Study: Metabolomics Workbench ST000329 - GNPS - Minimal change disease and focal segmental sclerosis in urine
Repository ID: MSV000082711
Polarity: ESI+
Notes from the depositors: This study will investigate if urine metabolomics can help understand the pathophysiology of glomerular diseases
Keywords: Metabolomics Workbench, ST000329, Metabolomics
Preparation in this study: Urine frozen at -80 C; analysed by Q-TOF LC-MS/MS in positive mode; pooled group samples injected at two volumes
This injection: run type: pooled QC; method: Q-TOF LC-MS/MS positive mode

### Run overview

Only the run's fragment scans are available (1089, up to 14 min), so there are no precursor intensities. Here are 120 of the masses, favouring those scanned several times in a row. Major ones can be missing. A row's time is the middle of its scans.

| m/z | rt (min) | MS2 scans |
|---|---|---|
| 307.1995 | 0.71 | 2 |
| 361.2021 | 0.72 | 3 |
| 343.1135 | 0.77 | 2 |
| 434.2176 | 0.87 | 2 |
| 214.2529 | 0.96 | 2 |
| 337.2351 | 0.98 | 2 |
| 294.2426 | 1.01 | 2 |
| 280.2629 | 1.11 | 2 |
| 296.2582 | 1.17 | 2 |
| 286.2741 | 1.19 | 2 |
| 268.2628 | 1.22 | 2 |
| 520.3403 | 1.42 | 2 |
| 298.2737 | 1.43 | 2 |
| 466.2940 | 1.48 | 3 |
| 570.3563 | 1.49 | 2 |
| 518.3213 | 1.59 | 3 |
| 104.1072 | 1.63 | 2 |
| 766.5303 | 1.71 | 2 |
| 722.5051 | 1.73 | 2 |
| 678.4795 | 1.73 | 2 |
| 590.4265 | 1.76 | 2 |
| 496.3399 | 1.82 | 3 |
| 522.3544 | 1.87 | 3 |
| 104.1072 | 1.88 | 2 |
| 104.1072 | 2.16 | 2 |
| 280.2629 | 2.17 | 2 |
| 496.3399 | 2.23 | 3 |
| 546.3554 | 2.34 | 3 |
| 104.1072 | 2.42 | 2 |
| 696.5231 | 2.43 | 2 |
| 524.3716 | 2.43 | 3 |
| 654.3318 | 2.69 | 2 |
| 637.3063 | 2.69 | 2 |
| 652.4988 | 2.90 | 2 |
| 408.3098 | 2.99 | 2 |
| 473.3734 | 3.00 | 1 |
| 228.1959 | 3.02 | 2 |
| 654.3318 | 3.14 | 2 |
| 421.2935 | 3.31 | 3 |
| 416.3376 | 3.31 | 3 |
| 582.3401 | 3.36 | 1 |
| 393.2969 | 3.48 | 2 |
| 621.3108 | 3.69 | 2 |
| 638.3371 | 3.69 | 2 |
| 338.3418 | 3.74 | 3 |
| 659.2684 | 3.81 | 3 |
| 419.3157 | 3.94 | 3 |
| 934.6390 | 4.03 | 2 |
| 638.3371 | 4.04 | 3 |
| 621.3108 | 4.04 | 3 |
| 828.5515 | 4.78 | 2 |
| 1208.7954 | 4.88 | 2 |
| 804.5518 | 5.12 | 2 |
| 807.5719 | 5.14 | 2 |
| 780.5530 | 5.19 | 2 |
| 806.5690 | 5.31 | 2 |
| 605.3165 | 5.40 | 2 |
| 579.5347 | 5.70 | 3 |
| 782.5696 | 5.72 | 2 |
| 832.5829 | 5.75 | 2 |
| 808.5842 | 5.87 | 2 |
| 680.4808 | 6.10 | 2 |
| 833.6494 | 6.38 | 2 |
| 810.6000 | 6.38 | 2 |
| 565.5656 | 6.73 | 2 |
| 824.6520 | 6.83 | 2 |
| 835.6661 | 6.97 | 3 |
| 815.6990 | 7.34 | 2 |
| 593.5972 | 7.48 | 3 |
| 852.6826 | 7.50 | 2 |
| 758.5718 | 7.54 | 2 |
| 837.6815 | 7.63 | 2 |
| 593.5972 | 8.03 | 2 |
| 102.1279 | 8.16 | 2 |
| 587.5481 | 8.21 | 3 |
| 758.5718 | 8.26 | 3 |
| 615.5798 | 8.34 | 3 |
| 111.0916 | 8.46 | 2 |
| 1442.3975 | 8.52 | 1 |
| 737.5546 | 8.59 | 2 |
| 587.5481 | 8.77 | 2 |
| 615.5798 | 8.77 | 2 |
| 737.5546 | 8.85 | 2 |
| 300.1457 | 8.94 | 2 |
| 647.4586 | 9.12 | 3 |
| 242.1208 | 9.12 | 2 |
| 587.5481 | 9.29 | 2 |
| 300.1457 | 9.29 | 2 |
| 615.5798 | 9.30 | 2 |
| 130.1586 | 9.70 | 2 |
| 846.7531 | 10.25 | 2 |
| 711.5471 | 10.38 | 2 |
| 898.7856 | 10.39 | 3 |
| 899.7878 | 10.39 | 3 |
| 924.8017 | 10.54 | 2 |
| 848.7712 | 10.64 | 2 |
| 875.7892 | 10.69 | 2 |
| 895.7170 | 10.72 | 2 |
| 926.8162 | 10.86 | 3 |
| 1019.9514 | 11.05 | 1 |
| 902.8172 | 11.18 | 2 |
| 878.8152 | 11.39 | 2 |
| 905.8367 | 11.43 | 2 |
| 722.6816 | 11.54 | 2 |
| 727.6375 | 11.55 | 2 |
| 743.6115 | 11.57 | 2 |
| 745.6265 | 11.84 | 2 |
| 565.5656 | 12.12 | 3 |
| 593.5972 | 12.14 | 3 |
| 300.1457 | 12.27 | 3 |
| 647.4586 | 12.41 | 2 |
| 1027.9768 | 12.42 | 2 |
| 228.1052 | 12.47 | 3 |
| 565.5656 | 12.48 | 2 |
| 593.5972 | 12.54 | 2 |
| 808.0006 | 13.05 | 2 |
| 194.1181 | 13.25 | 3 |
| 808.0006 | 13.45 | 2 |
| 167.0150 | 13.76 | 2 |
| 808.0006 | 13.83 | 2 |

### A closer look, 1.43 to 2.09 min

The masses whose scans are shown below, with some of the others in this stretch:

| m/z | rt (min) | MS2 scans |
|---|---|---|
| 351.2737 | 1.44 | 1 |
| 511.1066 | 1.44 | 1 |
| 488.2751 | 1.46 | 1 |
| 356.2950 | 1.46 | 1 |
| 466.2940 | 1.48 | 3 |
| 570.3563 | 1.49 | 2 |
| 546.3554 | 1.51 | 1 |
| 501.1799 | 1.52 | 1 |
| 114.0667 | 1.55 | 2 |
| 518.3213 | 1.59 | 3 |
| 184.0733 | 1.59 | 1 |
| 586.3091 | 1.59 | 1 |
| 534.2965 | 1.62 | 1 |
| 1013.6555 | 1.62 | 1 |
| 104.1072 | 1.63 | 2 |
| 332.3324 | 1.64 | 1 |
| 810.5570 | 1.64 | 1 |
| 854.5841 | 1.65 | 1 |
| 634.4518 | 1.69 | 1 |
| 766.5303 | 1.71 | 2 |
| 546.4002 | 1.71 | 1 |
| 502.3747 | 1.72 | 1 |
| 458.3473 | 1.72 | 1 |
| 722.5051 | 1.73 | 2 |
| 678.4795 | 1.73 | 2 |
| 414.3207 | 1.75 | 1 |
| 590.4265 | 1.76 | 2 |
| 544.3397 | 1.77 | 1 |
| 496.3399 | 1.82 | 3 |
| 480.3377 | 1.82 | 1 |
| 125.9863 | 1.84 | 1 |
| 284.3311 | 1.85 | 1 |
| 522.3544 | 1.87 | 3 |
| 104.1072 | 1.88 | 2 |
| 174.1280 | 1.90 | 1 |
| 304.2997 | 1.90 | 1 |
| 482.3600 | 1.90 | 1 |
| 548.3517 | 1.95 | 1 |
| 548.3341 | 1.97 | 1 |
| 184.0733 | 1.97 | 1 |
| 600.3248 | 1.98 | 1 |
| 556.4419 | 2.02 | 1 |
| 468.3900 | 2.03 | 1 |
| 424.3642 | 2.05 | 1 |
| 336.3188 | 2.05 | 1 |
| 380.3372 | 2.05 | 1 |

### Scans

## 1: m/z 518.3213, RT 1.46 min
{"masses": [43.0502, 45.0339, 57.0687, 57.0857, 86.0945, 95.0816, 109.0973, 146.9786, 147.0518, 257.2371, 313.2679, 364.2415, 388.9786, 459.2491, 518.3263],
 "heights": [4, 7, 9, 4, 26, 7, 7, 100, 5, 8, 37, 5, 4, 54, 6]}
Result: The ion is C24H50NNaO7P+. A better scan would help confirm this.

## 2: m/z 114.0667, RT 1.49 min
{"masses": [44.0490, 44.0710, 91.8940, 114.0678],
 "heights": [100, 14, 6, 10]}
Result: Best ion formula, uncertain: C4H8N3O+.
Assigned peaks:
- m/z 44.0490 C2H6N+ (loss of C2H2N2O)
Structure candidates for C4H7N3O [M+H]+, most likely first:
- Creatinine, CN1CC(=O)NC1=N, p=34%
- other, p=66%

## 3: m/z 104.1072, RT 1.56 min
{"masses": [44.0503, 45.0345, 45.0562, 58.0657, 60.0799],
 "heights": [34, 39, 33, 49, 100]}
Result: Best ion formula, uncertain: C5H14NO+. Possibly formed in the source.
Assigned peaks:
- m/z 58.0657 C3H8N+ (loss of C2H6O)
- m/z 60.0799 C3H10N+ (loss of C2H4O)

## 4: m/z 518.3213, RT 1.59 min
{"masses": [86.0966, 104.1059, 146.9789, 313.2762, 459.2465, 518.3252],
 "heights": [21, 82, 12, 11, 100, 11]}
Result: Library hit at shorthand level: LPC 16:0 | C24H50NO7P | [M+Na]+. (lysophosphatidylcholine).
Assigned peaks:
- m/z 86.0966 C5H12N+
- m/z 104.1059 C5H14NO+
- m/z 313.2762 C22H35N+•
- m/z 459.2465 C21H41NaO7P+ (loss of C3H9N)
- m/z 518.3252 C24H50NNaO7P+ precursor

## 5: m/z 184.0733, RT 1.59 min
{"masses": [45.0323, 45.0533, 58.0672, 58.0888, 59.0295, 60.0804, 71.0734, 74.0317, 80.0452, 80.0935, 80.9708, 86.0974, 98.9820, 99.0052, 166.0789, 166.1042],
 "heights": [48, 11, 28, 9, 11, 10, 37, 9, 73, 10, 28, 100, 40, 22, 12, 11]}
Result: The ion is C5H15NO4P+. Much of the strong signal is not assigned to this ion.

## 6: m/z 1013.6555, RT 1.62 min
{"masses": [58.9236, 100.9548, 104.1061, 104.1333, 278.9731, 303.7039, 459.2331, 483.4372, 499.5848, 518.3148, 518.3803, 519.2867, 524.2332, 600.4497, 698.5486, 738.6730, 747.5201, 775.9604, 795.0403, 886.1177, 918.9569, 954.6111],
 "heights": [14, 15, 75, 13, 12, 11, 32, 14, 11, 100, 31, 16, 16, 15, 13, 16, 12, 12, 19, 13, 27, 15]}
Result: Comes out with scan 4, and together they fit one molecule, C24H50NO7P, as [M+Na]+ there and [2M+Na]+ here. That would make the ion C48H100N2NaO14P2+.

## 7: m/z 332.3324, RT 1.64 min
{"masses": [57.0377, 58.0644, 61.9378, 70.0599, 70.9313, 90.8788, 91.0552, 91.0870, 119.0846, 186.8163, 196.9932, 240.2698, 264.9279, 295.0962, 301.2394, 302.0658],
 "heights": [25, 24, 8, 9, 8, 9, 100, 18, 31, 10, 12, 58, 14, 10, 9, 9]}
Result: The ion is C23H42N+.

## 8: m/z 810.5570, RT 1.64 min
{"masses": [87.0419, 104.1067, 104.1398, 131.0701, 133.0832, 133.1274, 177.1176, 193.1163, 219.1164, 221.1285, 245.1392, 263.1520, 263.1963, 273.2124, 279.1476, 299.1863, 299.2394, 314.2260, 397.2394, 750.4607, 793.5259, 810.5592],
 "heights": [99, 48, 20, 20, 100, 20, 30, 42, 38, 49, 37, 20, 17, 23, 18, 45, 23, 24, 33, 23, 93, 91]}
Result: Mass differences fit NH3 to 793.5259. By mass alone: 131.0701 C6H11O3+, 104.1067 C5H14NO+. Often a marker: 104.1067 (choline); isomers are possible.

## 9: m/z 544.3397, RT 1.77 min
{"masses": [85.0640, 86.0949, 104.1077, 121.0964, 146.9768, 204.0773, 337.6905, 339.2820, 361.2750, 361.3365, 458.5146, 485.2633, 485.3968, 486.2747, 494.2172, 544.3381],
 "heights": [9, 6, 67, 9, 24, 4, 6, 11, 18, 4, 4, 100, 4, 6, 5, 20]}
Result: The ion is C26H52NNaO7P+. This ion alone may not settle the call.

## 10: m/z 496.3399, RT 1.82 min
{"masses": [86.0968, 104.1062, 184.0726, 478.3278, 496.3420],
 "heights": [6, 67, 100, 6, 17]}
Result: Fragments are those of a lysophosphatidylcholine. Mass fits LPC 16:0, C24H50NO7P, as [M+H]+.
Assigned peaks:
- m/z 86.0968 C5H12N+
- m/z 104.1062 C5H14NO+
- m/z 184.0726 C5H15NO4P+
- m/z 478.3278 C24H49NO6P+ (loss of H2O)
- m/z 496.3420 C24H51NO7P+ precursor

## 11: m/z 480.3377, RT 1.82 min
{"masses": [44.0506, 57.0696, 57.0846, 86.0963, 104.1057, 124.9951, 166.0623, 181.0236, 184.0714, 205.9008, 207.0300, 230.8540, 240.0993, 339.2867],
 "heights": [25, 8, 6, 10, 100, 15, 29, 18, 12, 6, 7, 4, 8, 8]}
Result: By mass alone: 104.1057 C5H14NO+, 86.0963 C5H12N+, 57.0696 C4H9+. Often a marker: 104.1057 (choline); isomers are possible.

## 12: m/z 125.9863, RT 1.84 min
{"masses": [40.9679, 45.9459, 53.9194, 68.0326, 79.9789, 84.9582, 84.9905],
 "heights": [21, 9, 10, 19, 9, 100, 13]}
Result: Likely inorganic or metal-containing ion.

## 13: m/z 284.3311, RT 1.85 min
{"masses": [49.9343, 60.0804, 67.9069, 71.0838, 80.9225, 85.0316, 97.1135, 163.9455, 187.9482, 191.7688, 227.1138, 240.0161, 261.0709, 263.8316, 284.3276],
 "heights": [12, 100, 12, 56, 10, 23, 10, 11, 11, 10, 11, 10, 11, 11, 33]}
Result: The ion is C19H42N+. Much of the strong signal is not assigned to this ion.

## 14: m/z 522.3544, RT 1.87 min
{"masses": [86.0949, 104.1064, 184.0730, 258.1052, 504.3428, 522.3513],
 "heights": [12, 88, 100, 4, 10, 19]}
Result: Level 3: LPC 18:1 | C26H52NO7P | [M+H]+.
Assigned peaks:
- m/z 104.1064 C5H14NO+
- m/z 184.0730 C5H15NO4P+
- m/z 504.3428 C26H51NO6P+ (loss of H2O)
- m/z 522.3513 C26H53NO7P+ precursor

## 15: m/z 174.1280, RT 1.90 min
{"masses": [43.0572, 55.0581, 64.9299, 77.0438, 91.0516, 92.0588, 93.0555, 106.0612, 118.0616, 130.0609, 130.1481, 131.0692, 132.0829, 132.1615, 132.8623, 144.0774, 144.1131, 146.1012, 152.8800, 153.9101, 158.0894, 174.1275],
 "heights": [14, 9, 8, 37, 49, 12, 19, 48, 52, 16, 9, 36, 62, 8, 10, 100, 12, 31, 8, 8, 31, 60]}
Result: The ion is C12H16N+. Much of the strong signal is not assigned to this ion.

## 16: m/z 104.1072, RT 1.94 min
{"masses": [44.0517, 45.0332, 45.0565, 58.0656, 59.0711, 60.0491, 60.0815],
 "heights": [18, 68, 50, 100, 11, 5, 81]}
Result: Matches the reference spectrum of Choline. Formula C5H14NO, ion [M]+, structure C[N+](C)(C)CCO.
Assigned peaks:
- m/z 45.0332 C2H5O+ (loss of C3H9N)
- m/z 58.0656 C3H8N+ dimethyliminium

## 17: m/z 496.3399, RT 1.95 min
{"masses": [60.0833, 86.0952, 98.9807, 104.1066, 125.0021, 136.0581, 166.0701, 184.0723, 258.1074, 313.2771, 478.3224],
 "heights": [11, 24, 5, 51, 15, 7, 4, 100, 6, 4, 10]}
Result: Lipid: LPC 16:0 (C24H50NO7P, [M+H]+).
Assigned peaks:
- m/z 86.0952 C5H12N+
- m/z 104.1066 C5H14NO+
- m/z 184.0723 C5H15NO4P+

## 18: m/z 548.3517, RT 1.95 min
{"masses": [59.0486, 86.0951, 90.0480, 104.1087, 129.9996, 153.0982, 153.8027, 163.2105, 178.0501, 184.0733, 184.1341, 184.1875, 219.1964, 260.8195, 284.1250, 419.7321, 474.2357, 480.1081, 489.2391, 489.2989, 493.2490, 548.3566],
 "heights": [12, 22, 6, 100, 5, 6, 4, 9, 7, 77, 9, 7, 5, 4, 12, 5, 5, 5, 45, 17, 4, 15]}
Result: Best ion formula, uncertain: C26H56NNaO5PS+.

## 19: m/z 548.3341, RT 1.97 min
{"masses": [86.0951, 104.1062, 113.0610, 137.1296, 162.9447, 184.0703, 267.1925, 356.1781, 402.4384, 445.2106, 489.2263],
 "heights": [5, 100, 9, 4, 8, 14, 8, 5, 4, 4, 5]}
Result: Best ion formula, uncertain: C27H51NO8P+. Class: Glycerophospholipids.
Assigned peaks:
- m/z 86.0951 C5H12N+
- m/z 104.1062 C5H14NO+

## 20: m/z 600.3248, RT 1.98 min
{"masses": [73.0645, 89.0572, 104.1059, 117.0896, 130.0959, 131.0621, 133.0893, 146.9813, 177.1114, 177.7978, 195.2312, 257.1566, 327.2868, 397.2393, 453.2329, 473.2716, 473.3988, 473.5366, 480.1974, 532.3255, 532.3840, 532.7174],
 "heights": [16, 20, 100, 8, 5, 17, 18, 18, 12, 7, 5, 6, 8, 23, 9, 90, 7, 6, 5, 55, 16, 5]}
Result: By mass alone: 104.1059 C5H14NO+, 73.0645 C4H9O+. Often a marker: 104.1059 (choline); isomers are possible.

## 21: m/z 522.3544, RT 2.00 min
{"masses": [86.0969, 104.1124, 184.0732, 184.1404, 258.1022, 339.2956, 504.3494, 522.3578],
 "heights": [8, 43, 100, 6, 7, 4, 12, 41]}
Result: The ion is C26H53NO7P+.
Assigned peaks:
- m/z 86.0969 C5H12N+
- m/z 184.0732 C5H15NO4P+
- m/z 522.3578 C26H53NO7P+ precursor

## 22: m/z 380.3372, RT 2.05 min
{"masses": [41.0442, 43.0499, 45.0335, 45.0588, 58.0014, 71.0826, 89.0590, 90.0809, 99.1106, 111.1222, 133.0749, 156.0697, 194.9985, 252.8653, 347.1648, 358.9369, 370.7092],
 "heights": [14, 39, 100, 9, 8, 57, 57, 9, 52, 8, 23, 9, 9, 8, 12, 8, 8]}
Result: Best ion formula, uncertain: C20H46NO5+. Much of the strong signal is not assigned to this ion.

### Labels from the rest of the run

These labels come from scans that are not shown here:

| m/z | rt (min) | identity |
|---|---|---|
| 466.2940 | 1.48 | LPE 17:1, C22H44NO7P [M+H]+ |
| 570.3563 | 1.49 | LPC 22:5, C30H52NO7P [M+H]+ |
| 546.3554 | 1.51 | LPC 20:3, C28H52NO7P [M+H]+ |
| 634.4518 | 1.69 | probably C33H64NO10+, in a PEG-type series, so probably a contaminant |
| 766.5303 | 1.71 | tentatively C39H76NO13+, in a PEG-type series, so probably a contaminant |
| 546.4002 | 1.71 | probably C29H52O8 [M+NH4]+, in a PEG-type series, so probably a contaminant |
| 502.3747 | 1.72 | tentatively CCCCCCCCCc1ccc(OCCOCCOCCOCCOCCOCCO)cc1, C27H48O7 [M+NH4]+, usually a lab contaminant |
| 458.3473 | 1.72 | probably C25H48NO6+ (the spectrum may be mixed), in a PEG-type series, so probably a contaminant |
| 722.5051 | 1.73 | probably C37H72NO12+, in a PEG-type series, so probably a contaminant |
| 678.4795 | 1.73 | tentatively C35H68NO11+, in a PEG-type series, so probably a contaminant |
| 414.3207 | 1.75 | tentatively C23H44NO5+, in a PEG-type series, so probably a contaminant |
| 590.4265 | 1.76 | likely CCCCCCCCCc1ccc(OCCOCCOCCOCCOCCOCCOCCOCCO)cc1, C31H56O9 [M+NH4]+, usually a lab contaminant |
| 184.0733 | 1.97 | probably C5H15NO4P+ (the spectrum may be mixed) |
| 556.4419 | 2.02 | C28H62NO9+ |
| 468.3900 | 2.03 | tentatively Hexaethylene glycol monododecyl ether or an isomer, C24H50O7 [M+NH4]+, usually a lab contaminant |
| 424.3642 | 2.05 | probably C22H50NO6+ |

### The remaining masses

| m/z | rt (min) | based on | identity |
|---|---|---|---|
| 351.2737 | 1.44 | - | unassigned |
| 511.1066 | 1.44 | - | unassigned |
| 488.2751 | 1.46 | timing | probably [M+Na]+ of the molecule that gives 466.2940 (LPE 17:1) |
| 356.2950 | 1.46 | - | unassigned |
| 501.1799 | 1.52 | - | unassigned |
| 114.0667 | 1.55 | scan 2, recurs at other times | tentatively C4H8N3O+ (perhaps background, or a peak's tail) |
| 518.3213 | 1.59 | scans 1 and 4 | putatively LPC 16:0, C24H50NO7P [M+Na]+ |
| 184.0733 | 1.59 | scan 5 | probably C5H15NO4P+ (the spectrum may be mixed) |
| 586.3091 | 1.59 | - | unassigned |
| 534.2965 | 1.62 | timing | probably [M+K]+ of the molecule that gives 518.3213 (putatively LPC 16:0) |
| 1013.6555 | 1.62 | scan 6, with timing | probably [2M+Na]+ of the molecule that gives 518.3213 (putatively LPC 16:0) |
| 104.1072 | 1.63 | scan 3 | tentatively C5H14NO+ |
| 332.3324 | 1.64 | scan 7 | probably C23H42N+ |
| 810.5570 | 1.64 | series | likely an ethoxylated polymer, one of a series 44.026 Da apart in neutral mass |
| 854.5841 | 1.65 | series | likely an ethoxylated polymer, one of a series 44.026 Da apart in neutral mass |
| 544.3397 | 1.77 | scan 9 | probably C26H52NNaO7P+ |
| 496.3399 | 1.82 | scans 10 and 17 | LPC 16:0, C24H50NO7P [M+H]+ |
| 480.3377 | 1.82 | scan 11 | unassigned |
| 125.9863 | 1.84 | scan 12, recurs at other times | probably an inorganic or metal-containing ion (perhaps background, or a peak's tail) |
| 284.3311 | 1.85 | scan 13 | probably C19H42N+ (the spectrum may be mixed) |
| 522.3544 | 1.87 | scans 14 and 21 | LPC 18:1, C26H52NO7P [M+H]+ |
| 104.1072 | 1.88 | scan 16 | putatively Choline, C5H14NO [M]+ |
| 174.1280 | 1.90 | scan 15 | probably C12H16N+ (the spectrum may be mixed) |
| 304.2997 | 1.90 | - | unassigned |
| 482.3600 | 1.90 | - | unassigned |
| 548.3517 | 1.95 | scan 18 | tentatively C26H56NNaO5PS+ |
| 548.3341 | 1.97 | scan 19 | tentatively C27H51NO8P+ |
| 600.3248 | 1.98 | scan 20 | unassigned |
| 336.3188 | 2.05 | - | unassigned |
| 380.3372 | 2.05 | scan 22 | tentatively C20H46NO5+ (the spectrum may be mixed) |

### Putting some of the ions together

- At 1.48 min, 2 masses probably come from one molecule, LPE 17:1 (C22H44NO7P): 466.2940 [M+H]+ and 488.2751 [M+Na]+.
- At 1.59 min, 3 masses probably come from one molecule, putatively LPC 16:0 (C24H50NO7P): 518.3213 [M+Na]+, 534.2965 [M+K]+ and 1013.6555 [2M+Na]+.